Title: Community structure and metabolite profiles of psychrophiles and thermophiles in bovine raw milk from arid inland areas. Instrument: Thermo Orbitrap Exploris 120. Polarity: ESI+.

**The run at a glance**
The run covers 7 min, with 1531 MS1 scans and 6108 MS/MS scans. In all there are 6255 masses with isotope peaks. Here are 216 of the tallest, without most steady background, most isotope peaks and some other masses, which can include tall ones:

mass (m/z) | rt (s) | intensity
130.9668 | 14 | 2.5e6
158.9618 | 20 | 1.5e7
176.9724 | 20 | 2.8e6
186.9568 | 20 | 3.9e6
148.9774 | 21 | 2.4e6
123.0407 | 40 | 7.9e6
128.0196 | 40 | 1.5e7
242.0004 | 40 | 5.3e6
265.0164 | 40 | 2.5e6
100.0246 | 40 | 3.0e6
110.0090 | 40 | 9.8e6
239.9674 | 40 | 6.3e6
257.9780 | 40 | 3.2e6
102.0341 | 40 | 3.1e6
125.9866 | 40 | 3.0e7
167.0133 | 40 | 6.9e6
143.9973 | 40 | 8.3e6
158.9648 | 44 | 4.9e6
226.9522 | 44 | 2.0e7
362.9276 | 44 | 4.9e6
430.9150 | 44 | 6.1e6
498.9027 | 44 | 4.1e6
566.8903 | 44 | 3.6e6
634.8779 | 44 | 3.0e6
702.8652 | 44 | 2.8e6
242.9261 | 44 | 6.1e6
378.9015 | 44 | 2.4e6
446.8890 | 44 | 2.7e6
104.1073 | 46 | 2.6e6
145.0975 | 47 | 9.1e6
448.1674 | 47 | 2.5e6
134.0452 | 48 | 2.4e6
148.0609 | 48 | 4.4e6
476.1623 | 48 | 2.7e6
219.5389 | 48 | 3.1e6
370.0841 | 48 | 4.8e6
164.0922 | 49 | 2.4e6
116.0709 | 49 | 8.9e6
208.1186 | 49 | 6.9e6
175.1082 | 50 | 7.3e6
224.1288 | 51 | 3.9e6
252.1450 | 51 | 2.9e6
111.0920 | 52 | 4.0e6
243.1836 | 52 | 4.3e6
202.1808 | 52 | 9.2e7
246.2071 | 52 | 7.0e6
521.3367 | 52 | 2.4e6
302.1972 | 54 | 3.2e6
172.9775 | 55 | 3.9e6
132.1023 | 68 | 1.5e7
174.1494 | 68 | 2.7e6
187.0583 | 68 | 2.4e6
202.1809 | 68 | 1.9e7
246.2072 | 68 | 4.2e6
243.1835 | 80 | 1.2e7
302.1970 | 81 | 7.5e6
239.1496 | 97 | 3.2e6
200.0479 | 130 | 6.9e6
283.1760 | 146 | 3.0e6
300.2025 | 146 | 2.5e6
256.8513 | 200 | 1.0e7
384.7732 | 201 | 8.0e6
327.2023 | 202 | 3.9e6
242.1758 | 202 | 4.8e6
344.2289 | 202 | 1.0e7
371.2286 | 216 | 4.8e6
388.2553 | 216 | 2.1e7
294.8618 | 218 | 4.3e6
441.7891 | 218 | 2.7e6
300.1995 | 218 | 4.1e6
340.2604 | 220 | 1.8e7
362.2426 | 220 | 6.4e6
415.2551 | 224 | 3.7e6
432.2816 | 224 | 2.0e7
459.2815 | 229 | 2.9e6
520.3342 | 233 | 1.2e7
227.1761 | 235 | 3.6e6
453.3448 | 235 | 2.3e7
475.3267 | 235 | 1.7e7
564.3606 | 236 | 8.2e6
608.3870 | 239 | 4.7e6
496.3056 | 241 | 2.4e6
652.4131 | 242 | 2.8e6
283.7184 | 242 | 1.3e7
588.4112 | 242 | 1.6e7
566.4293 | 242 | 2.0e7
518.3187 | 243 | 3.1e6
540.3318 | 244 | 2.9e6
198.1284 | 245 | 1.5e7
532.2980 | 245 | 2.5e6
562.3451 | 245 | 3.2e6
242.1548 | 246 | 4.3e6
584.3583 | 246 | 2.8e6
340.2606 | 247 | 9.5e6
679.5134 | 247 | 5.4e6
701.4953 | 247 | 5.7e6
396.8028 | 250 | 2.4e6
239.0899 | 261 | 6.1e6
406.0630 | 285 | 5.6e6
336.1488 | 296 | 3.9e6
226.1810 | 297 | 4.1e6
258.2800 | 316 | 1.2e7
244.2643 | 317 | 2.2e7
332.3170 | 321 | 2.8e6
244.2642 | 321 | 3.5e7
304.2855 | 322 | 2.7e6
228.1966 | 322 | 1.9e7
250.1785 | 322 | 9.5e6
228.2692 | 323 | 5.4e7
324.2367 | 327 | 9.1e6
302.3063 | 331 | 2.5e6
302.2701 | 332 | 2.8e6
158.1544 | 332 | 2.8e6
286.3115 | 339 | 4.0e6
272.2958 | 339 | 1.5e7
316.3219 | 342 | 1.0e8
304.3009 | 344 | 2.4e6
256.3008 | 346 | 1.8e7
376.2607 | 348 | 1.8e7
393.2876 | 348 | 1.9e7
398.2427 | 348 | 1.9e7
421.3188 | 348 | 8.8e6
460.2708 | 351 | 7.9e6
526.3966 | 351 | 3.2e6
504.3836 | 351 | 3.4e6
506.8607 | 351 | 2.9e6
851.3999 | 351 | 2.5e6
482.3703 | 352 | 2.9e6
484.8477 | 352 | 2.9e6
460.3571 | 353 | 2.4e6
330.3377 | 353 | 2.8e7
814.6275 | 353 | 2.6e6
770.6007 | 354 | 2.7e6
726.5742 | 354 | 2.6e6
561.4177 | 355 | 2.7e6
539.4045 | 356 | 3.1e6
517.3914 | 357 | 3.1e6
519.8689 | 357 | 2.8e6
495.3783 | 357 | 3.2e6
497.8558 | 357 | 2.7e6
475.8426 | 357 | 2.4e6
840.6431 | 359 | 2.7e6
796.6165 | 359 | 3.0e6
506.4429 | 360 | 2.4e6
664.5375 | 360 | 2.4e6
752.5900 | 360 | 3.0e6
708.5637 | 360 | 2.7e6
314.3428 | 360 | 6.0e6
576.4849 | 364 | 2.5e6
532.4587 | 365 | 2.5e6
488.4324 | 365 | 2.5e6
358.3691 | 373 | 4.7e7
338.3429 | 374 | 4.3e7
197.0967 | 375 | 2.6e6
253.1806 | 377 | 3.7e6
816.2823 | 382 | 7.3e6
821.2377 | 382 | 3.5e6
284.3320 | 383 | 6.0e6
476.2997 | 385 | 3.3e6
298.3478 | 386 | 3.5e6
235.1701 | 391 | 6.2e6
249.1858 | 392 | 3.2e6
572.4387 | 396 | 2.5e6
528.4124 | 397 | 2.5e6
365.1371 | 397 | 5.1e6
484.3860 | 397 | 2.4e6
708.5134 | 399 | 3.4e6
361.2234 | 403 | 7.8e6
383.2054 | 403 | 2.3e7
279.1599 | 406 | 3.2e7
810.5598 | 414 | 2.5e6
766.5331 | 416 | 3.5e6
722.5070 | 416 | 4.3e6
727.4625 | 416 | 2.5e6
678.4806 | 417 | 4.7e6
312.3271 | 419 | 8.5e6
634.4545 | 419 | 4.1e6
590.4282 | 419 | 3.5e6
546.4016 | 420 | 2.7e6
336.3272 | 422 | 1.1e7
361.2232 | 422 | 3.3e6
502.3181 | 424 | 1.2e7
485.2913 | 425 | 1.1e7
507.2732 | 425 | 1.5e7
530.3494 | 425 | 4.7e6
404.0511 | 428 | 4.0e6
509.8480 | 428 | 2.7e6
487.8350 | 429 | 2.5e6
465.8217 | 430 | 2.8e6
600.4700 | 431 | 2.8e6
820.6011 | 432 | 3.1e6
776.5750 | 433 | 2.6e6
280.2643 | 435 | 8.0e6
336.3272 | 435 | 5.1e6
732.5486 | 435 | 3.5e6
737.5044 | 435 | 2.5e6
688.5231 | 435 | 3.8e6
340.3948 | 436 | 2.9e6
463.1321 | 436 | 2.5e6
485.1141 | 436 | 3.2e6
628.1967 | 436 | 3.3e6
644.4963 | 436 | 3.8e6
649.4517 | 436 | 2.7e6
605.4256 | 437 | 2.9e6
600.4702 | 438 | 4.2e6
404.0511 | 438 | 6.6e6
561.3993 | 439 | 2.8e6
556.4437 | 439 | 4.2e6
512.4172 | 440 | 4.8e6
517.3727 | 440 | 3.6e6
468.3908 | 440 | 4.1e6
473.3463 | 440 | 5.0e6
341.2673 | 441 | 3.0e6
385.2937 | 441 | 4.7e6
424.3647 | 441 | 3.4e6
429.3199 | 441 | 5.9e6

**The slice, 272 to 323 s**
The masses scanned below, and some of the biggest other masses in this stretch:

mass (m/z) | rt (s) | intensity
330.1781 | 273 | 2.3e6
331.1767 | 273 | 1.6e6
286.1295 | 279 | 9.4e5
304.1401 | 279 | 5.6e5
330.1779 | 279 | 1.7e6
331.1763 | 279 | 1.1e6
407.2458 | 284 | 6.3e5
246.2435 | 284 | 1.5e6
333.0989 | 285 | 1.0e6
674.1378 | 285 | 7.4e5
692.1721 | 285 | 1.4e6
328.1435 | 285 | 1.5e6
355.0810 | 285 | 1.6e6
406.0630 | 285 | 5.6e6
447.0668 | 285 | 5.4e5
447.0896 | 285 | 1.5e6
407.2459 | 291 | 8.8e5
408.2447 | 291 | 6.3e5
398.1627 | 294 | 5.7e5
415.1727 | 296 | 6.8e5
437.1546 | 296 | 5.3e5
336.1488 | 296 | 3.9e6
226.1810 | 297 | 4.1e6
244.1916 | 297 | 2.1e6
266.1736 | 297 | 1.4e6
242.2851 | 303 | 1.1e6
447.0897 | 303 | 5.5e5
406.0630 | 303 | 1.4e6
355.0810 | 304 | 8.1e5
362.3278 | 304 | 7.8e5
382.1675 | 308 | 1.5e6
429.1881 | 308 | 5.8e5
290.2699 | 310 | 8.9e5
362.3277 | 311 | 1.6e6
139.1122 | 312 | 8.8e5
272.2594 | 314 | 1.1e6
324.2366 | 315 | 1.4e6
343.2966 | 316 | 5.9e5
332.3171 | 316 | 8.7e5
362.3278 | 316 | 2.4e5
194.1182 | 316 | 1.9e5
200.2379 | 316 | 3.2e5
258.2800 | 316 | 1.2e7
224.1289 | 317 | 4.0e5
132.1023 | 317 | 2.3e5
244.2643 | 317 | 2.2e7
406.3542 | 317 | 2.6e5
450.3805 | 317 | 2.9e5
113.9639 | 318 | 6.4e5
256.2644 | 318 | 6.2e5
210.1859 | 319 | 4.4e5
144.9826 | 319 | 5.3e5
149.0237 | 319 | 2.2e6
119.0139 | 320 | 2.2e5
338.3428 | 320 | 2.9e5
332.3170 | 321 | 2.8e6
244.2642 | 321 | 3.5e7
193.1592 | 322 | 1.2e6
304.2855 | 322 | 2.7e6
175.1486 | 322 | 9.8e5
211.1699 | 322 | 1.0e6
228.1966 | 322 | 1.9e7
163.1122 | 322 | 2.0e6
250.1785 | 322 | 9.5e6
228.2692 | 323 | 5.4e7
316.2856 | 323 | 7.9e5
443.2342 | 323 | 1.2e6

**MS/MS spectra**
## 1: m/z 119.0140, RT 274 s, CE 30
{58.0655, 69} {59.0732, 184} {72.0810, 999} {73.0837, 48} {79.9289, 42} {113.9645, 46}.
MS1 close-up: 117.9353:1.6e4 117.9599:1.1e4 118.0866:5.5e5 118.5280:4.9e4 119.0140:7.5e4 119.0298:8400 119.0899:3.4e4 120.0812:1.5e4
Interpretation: No confident formula. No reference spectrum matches. The spectrum may be mixed.

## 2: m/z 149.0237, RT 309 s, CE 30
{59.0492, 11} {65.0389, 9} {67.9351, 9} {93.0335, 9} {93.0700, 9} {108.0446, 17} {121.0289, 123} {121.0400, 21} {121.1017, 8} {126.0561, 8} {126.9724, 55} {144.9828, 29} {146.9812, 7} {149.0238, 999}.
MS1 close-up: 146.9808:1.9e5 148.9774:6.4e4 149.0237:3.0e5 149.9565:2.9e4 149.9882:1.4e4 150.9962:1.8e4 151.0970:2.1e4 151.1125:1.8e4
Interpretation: Ion formula C8H5O3+; adduct and structure open. Confidence 1.00.
Peak assignments:
149.0238 precursor
121.0289 C7H5O2+ (CO lost)
93.0335 C6H5O+ (C2O2 lost)
65.0389 C5H5+ (C3O3 lost)

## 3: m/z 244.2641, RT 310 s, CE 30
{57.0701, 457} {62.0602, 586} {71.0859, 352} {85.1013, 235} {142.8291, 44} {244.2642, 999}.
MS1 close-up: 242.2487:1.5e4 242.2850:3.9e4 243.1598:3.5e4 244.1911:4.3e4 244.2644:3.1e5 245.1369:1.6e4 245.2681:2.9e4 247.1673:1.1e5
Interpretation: Ion formula C15H34NO+; adduct and structure open. Confidence 1.00.
Peak assignments:
244.2642 precursor
85.1013 C6H13+ (C9H21NO lost)
71.0859 C5H11+ (C10H23NO lost)
62.0602 C2H8NO+ (C13H26 lost)
57.0701 C4H9+ (C11H25NO lost)

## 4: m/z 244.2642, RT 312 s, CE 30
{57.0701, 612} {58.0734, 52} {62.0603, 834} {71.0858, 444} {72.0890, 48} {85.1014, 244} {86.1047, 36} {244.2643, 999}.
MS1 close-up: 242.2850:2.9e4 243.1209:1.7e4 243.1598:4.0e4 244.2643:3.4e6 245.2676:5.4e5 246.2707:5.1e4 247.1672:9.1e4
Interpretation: C15H34NO+; most likely C15H33NO as [M+H]+. No structure assigned. Confidence 0.99.
Structure candidates for C15H33NO [M+H]+, most likely first:
2-(tridecan-2-ylamino)ethanol, CCCCCCCCCCCC(C)NCCO 0.16
none of these 0.84
Peak assignments:
244.2643 precursor
85.1014 C6H13+ (C9H21NO lost)
71.0858 C5H11+ (C10H23NO lost)
62.0603 C2H8NO+ (C13H26 lost)
57.0701 C4H9+ (C11H25NO lost)

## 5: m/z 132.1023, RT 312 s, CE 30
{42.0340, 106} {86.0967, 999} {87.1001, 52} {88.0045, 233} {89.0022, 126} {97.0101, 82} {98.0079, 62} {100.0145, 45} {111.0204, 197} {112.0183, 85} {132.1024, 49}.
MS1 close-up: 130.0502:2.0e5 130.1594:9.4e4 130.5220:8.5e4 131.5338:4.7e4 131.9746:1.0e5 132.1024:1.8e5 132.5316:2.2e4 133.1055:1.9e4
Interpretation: C6H14NO2+; most likely C6H13NO2 as [M+H]+. No structure assigned. Confidence 0.97. Likely class: Carboxylic acids and derivatives.
Structure candidates for C6H13NO2 [M+H]+, most likely first:
Leucine, CC(C)CC(N)C(=O)O 0.13
Isoleucine, CCC(C)C(N)C(=O)O 0.06
Norleucine, CCCCC(N)C(=O)O 0.04
none of these 0.77
Peak assignments:
132.1024 precursor
86.0967 C5H12N+ (CH2O2 lost)
42.0340 C2H4N+ (C4H10O2 lost)

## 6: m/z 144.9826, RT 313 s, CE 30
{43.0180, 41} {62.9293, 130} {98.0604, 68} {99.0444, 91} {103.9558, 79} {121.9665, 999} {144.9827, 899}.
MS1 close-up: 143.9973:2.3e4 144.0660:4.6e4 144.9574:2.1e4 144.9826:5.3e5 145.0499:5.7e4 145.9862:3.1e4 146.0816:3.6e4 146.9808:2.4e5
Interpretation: Reads as inorganic or metal-containing ion. Confidence 0.80.

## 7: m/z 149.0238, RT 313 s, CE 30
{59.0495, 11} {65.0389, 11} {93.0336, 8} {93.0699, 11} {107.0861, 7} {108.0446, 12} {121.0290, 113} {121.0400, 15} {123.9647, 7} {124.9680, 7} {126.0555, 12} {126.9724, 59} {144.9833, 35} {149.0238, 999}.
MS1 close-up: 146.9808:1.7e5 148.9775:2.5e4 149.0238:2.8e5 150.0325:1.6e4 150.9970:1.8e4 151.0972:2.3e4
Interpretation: Ion formula C8H5O3+; adduct and structure open.

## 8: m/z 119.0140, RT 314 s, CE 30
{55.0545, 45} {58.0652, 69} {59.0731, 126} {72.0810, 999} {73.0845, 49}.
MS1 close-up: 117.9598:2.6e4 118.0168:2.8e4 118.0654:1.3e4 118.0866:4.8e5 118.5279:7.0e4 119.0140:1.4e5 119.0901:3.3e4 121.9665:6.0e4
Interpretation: No confident formula. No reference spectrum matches.

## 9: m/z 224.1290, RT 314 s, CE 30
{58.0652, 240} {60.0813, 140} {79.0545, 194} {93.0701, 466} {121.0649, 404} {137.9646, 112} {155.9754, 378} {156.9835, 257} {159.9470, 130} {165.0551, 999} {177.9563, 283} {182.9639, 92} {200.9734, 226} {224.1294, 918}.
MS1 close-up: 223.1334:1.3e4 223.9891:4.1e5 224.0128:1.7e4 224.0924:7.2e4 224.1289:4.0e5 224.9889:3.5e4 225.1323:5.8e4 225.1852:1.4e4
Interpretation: Ion formula C12H18NO3+; adduct and structure open. Confidence 1.00.
Peak assignments:
224.1294 precursor
165.0551 C9H9O3+ (C3H9N lost)
121.0649 C8H9O+ (C4H9NO2 lost)
93.0701 C7H9+ (C5H9NO3 lost)
79.0545 C6H7+ (C6H11NO3 lost)
60.0813 C3H10N+ (C9H8O3 lost)
58.0652 C3H8N+ (C9H10O3 lost)

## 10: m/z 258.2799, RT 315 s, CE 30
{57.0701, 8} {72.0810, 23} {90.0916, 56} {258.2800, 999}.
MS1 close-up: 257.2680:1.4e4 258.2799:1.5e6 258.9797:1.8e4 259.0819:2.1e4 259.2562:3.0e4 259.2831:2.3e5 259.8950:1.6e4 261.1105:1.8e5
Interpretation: [M]+ of C16H36NO; a weak lead is dodecyl-(2-hydroxyethyl)-dimethylazanium, CCCCCCCCCCCC[N+](C)(C)CCO or something close to it. Confidence 0.67. Likely class: Organonitrogen compounds.
Peak assignments:
258.2800 precursor
90.0916 C4H12NO+ (C12H24 lost)
72.0810 C4H10N+ (C12H26O lost)
57.0701 C4H9+

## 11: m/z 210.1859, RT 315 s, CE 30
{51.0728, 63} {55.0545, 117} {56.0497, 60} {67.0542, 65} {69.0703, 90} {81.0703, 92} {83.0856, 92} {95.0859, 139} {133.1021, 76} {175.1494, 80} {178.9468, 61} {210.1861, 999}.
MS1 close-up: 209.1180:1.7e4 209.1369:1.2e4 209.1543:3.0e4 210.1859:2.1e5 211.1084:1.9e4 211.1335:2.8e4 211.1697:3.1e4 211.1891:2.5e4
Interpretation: Ion formula C13H24NO+; adduct and structure open. Confidence 1.00.
Structure candidates for C13H23NO [M+H]+, most likely first:
N-prop-2-ynyldecanamide, C#CCNC(=O)CCCCCCCCC 0.12
N-spiro[5.5]undecan-3-ylacetamide, CC(=O)NC1CCC2(CCCCC2)CC1 0.03
none of these 0.85
Peak assignments:
210.1861 precursor
175.1494 C13H19+ (H2O + NH3 lost)
133.1021 C10H13+
95.0859 C7H11+ (C6H13NO lost)
83.0856 C6H11+ (C7H13NO lost)
81.0703 C6H9+ (C7H15NO lost)
69.0703 C5H9+ (C8H15NO lost)
67.0542 C5H7+ (C8H17NO lost)
56.0497 C3H6N+ (C10H18O lost)
55.0545 C4H7+ (C9H17NO lost)

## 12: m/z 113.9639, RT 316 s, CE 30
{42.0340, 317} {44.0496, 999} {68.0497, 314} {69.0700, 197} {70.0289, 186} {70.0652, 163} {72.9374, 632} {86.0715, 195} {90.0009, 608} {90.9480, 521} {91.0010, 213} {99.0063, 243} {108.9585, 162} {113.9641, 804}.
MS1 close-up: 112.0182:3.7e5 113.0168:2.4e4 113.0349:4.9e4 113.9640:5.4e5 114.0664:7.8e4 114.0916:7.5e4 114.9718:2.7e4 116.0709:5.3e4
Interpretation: Likely iron adduct ion: FeC2H4NO+. Confidence 0.97.

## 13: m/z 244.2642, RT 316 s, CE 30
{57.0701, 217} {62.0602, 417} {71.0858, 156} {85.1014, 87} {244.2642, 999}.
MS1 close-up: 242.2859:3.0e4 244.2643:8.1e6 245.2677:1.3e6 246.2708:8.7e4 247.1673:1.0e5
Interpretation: C15H34NO+; most likely C15H33NO as [M+H]+. No structure assigned. Confidence 0.99.
Peak assignments:
244.2642 precursor
85.1014 C6H13+ (C9H21NO lost)
71.0858 C5H11+ (C10H23NO lost)
62.0602 C2H8NO+ (C13H26 lost)
57.0701 C4H9+ (C11H25NO lost)

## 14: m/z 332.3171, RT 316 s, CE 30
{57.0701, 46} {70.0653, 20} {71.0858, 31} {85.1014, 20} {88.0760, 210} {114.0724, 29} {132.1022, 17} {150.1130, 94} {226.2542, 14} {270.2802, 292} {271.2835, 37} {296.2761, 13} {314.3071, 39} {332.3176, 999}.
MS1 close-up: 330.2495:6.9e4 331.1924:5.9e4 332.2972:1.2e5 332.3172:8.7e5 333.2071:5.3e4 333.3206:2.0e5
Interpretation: C19H42NO3+; most likely C19H41NO3 as [M+H]+. No structure assigned. Confidence 0.88.
Structure candidates for C19H41NO3 [M+H]+, most likely first:
CCCCCCCCCCCCCN(CCO)CCOCCO (in silico) 0.20
none of these 0.80
Peak assignments:
332.3176 precursor
314.3071 C19H40NO2+ (H2O lost)
270.2802 C17H36NO+ (C2H6O2 lost)
226.2542 C15H32N+ (C4H10O3 lost)
150.1130 C6H16NO3+ (C13H26 lost)
132.1022 C6H14NO2+
88.0760 C4H10NO+
85.1014 C6H13+
71.0858 C5H11+
70.0653 C4H8N+
57.0701 C4H9+

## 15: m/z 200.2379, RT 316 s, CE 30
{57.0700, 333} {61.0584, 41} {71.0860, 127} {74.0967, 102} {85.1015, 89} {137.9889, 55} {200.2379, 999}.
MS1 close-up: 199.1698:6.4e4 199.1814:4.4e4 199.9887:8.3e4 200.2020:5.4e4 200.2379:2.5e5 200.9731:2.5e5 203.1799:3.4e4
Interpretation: Ion formula C13H30N+; adduct and structure open. Confidence 1.00.
Peak assignments:
200.2379 precursor
85.1015 C6H13+ (C7H17N lost)
74.0967 C4H12N+ (C9H18 lost)
71.0860 C5H11+ (C8H19N lost)
57.0700 C4H9+ (C9H21N lost)

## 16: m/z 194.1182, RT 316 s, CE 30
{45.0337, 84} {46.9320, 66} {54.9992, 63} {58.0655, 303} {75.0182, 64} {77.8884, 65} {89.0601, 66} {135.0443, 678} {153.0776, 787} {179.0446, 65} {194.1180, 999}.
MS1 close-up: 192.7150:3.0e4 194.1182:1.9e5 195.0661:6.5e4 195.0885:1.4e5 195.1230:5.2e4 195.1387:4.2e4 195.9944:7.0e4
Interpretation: C11H16NO2+; most likely C11H16NO2 as [M]+. No structure assigned. Confidence 0.75.
Structure candidates for C11H16NO2 [M]+, most likely first:
(3-carboxyphenyl)methyl-trimethylazanium, C[N+](C)(C)Cc1cccc(C(=O)O)c1 0.22
(4-carboxyphenyl)methyl-trimethylazanium, C[N+](C)(C)Cc1ccc(C(=O)O)cc1 0.22
none of these 0.56
Peak assignments:
194.1180 precursor
135.0443 C8H7O2+ (C3H9N lost)
58.0655 C3H8N+ (C8H8O2 lost)
45.0337 C2H5O+ (C9H11NO lost)

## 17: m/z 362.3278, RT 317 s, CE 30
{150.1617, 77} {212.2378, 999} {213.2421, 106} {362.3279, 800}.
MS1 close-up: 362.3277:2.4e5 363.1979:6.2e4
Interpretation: Ion formula C20H44NO4+; adduct and structure open. Confidence 0.99.
Peak assignments:
362.3279 precursor
212.2378 C14H30N+ (C6H14O4 lost)

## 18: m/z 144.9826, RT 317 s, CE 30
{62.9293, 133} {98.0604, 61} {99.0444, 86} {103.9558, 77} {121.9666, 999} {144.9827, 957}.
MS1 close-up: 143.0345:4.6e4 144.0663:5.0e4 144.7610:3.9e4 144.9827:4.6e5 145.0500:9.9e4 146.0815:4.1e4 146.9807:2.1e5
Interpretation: Reads as inorganic or metal-containing ion. Confidence 0.80.

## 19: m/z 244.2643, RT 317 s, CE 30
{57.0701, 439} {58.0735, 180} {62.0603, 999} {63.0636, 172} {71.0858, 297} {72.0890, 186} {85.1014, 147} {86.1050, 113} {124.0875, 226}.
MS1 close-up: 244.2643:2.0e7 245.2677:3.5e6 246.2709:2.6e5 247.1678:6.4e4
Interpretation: C15H34NO+; most likely C15H33NO as [M+H]+. No structure assigned. Confidence 0.94.
Structure candidates for C15H33NO [M+H]+, most likely first:
2-(tridecan-2-ylamino)ethanol, CCCCCCCCCCCC(C)NCCO 0.17
none of these 0.83
Peak assignments:
85.1014 C6H13+ (C9H21NO lost)
71.0858 C5H11+ (C10H23NO lost)
62.0603 C2H8NO+ (C13H26 lost)
57.0701 C4H9+ (C11H25NO lost)

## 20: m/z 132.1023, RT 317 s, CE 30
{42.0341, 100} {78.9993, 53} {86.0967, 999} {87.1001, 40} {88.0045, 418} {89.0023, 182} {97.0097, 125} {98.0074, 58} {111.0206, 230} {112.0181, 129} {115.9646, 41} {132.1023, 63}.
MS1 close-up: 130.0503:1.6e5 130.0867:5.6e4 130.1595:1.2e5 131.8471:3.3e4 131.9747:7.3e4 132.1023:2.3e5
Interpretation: C6H14NO2+; most likely C6H13NO2 as [M+H]+. No structure assigned. Confidence 0.96.
Structure candidates for C6H13NO2 [M+H]+, most likely first:
Leucine, CC(C)CC(N)C(=O)O 0.13
Isoleucine, CCC(C)C(N)C(=O)O 0.06
Norleucine, CCCCC(N)C(=O)O 0.04
none of these 0.77
Peak assignments:
132.1023 precursor
86.0967 C5H12N+ (CH2O2 lost)
42.0341 C2H4N+ (C4H10O2 lost)

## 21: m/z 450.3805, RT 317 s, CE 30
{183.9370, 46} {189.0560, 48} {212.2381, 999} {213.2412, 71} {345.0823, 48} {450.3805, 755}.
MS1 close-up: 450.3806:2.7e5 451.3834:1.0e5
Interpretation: Candidate ion formulas, none certain: C24H52NO6+, score 0.58. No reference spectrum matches.

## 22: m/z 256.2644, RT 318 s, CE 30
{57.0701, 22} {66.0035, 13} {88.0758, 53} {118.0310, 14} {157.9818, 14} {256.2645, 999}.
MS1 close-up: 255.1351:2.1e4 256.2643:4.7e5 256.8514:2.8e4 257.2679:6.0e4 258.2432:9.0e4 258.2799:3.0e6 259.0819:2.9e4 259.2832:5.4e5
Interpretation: C16H34NO+; most likely C16H33NO as [M+H]+. No structure assigned. Confidence 0.86.
Structure candidates for C16H33NO [M+H]+, most likely first:
4-Dodecylmorpholine, CCCCCCCCCCCCN1CCOCC1 0.21
none of these 0.79
Peak assignments:
256.2645 precursor
88.0758 C4H10NO+ (C12H24 lost)
57.0701 C4H9+ (C12H25NO lost)

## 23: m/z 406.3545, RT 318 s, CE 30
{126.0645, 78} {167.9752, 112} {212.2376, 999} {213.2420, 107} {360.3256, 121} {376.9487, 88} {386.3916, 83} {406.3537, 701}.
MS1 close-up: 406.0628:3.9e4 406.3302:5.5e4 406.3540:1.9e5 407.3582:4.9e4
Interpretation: [M+H]+ of C22H47NO5; a weak lead is CCCCCCCCCCCCN(CCOCCO)CCOCCOCCO or something close to it. This scan alone may not settle the call. Confidence 0.61.
Peak assignments:
406.3537 precursor
212.2376 C14H30N+ (C8H18O5 lost)

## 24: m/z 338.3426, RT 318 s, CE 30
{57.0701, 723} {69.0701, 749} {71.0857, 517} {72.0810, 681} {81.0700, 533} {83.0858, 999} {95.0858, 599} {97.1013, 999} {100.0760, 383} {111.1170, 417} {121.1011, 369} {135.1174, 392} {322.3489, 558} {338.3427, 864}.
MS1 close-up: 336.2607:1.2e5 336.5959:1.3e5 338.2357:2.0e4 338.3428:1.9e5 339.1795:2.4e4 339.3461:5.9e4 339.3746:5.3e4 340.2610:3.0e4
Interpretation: C22H44NO+; most likely C22H43NO as [M+H]+. No structure assigned. Confidence 0.92.
Peak assignments:
338.3427 precursor
135.1174 C10H15+
121.1011 C9H13+
111.1170 C8H15+
100.0760 C5H10NO+
97.1013 C7H13+
95.0858 C7H11+
83.0858 C6H11+
81.0700 C6H9+
72.0810 C4H10N+
71.0857 C5H11+
69.0701 C5H9+
57.0701 C4H9+

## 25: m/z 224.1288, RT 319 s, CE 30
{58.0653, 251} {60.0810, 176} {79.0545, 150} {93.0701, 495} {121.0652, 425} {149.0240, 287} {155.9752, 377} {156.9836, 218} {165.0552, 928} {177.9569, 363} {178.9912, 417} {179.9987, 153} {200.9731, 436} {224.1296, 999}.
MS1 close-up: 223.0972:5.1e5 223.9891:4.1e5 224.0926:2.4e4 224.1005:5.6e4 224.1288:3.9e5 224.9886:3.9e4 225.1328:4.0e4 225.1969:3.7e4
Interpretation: Tentative composition C12H18NO3+. Confidence 0.76. The spectrum may be mixed.
Peak assignments:
224.1296 precursor
165.0552 C9H9O3+ (C3H9N lost)
121.0652 C8H9O+ (C4H9NO2 lost)
93.0701 C7H9+ (C5H9NO3 lost)
79.0545 C6H7+ (C6H11NO3 lost)
60.0810 C3H10N+ (C9H8O3 lost)
58.0653 C3H8N+ (C9H10O3 lost)

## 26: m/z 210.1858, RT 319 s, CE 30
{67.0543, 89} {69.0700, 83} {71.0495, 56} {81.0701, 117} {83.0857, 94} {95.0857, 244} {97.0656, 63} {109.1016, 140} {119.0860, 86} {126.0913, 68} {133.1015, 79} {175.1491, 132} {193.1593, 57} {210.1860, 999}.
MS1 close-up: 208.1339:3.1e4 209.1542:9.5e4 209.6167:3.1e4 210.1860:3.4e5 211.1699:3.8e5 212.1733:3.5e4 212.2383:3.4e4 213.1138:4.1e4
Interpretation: Ion formula C13H24NO+; adduct and structure open. Confidence 1.00.
Peak assignments:
210.1860 precursor
193.1593 C13H21O+ (NH3 lost)
175.1491 C13H19+ (H2O + NH3 lost)
133.1015 C10H13+
126.0913 C7H12NO+ (C6H12 lost)
109.1016 C8H13+ (C5H11NO lost)
97.0656 C6H9O+ (C7H15N lost)
95.0857 C7H11+ (C6H13NO lost)
83.0857 C6H11+ (C7H13NO lost)
81.0701 C6H9+ (C7H15NO lost)
71.0495 C4H7O+ (C9H17N lost)
69.0700 C5H9+ (C8H15NO lost)
67.0543 C5H7+ (C8H17NO lost)

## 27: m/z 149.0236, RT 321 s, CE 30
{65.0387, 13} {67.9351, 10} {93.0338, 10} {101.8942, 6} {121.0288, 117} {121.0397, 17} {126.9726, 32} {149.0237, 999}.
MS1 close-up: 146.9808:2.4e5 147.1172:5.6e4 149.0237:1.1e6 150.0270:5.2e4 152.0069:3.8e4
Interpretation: Ion formula C8H5O3+; adduct and structure open. Confidence 1.00.
Peak assignments:
149.0237 precursor
121.0288 C7H5O2+ (CO lost)
93.0338 C6H5O+ (C2O2 lost)
65.0387 C5H5+ (C3O3 lost)

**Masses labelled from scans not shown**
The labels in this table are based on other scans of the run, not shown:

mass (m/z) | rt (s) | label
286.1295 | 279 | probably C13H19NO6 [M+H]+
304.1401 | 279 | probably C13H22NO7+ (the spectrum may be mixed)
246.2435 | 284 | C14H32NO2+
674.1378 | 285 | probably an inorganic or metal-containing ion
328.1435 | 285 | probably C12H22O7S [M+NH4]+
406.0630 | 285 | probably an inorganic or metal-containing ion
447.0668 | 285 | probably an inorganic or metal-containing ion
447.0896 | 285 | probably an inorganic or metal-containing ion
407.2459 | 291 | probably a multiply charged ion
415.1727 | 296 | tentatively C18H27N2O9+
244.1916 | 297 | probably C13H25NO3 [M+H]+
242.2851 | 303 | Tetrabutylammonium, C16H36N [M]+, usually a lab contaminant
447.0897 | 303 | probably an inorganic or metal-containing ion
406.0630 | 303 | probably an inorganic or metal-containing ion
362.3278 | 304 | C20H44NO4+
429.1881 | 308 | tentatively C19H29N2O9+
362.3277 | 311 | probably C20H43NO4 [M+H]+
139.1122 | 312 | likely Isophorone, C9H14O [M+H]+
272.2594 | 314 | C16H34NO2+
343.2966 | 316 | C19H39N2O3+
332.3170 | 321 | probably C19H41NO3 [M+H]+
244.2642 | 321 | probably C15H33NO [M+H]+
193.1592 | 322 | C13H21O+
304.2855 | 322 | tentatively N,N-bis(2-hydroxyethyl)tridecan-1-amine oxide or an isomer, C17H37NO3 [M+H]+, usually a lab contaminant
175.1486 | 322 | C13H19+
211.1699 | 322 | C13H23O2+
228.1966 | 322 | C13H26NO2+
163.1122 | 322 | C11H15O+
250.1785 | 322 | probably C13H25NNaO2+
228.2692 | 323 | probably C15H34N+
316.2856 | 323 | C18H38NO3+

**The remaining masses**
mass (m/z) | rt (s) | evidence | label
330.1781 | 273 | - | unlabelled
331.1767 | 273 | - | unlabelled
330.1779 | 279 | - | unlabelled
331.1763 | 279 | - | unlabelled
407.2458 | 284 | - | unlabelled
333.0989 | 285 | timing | probably [M+Na]+ of the molecule that gives 328.1435 (C12H22O7S)
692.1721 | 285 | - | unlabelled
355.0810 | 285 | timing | probably [M+2Na-H]+ of the molecule that gives 328.1435 (C12H22O7S)
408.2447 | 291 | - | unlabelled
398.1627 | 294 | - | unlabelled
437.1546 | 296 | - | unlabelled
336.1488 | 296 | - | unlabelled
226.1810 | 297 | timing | probably [M+H-H2O]+ of the molecule that gives 244.1916 (C13H25NO3)
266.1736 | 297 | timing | probably [M+Na]+ of the molecule that gives 244.1916 (C13H25NO3)
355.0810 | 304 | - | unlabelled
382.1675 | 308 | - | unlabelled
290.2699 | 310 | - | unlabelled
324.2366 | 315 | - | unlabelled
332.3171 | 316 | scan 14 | probably C19H41NO3 [M+H]+
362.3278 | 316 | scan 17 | C20H44NO4+
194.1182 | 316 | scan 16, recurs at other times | probably C11H16NO2 [M]+ (perhaps background, or a peak's tail)
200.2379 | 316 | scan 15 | C13H30N+
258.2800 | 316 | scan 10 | tentatively dodecyl-(2-hydroxyethyl)-dimethylazanium or an isomer, C16H36NO [M]+, usually a lab contaminant
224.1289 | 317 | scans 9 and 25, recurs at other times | C12H18NO3+ (perhaps background, or a peak's tail)
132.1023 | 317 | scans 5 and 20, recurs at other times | probably C6H13NO2 [M+H]+ (perhaps background, or a peak's tail)
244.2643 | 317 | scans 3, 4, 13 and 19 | probably C15H33NO [M+H]+
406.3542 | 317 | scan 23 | tentatively CCCCCCCCCCCCN(CCOCCO)CCOCCOCCO or an isomer, C22H47NO5 [M+H]+, usually a lab contaminant
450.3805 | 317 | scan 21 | unlabelled
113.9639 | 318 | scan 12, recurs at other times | probably an iron adduct ion (perhaps background, or a peak's tail)
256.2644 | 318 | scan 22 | probably C16H33NO [M+H]+
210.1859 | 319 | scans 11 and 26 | C13H24NO+
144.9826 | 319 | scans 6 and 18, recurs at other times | probably an inorganic or metal-containing ion (perhaps background, or a peak's tail)
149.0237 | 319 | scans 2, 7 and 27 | C8H5O3+
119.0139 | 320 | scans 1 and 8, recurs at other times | unlabelled (perhaps background, or a peak's tail)
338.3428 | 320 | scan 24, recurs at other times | probably C22H43NO [M+H]+ (perhaps background, or a peak's tail)
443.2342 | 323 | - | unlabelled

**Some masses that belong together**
- At 285 s, 3 masses probably come from one molecule, C12H22O7S: 328.1435 [M+NH4]+, 333.0989 [M+Na]+ and 355.0810 [M+2Na-H]+.
- At 297 s, 3 masses probably come from one molecule, C13H25NO3: 244.1916 [M+H]+, 266.1736 [M+Na]+ and 226.1810 [M+H-H2O]+.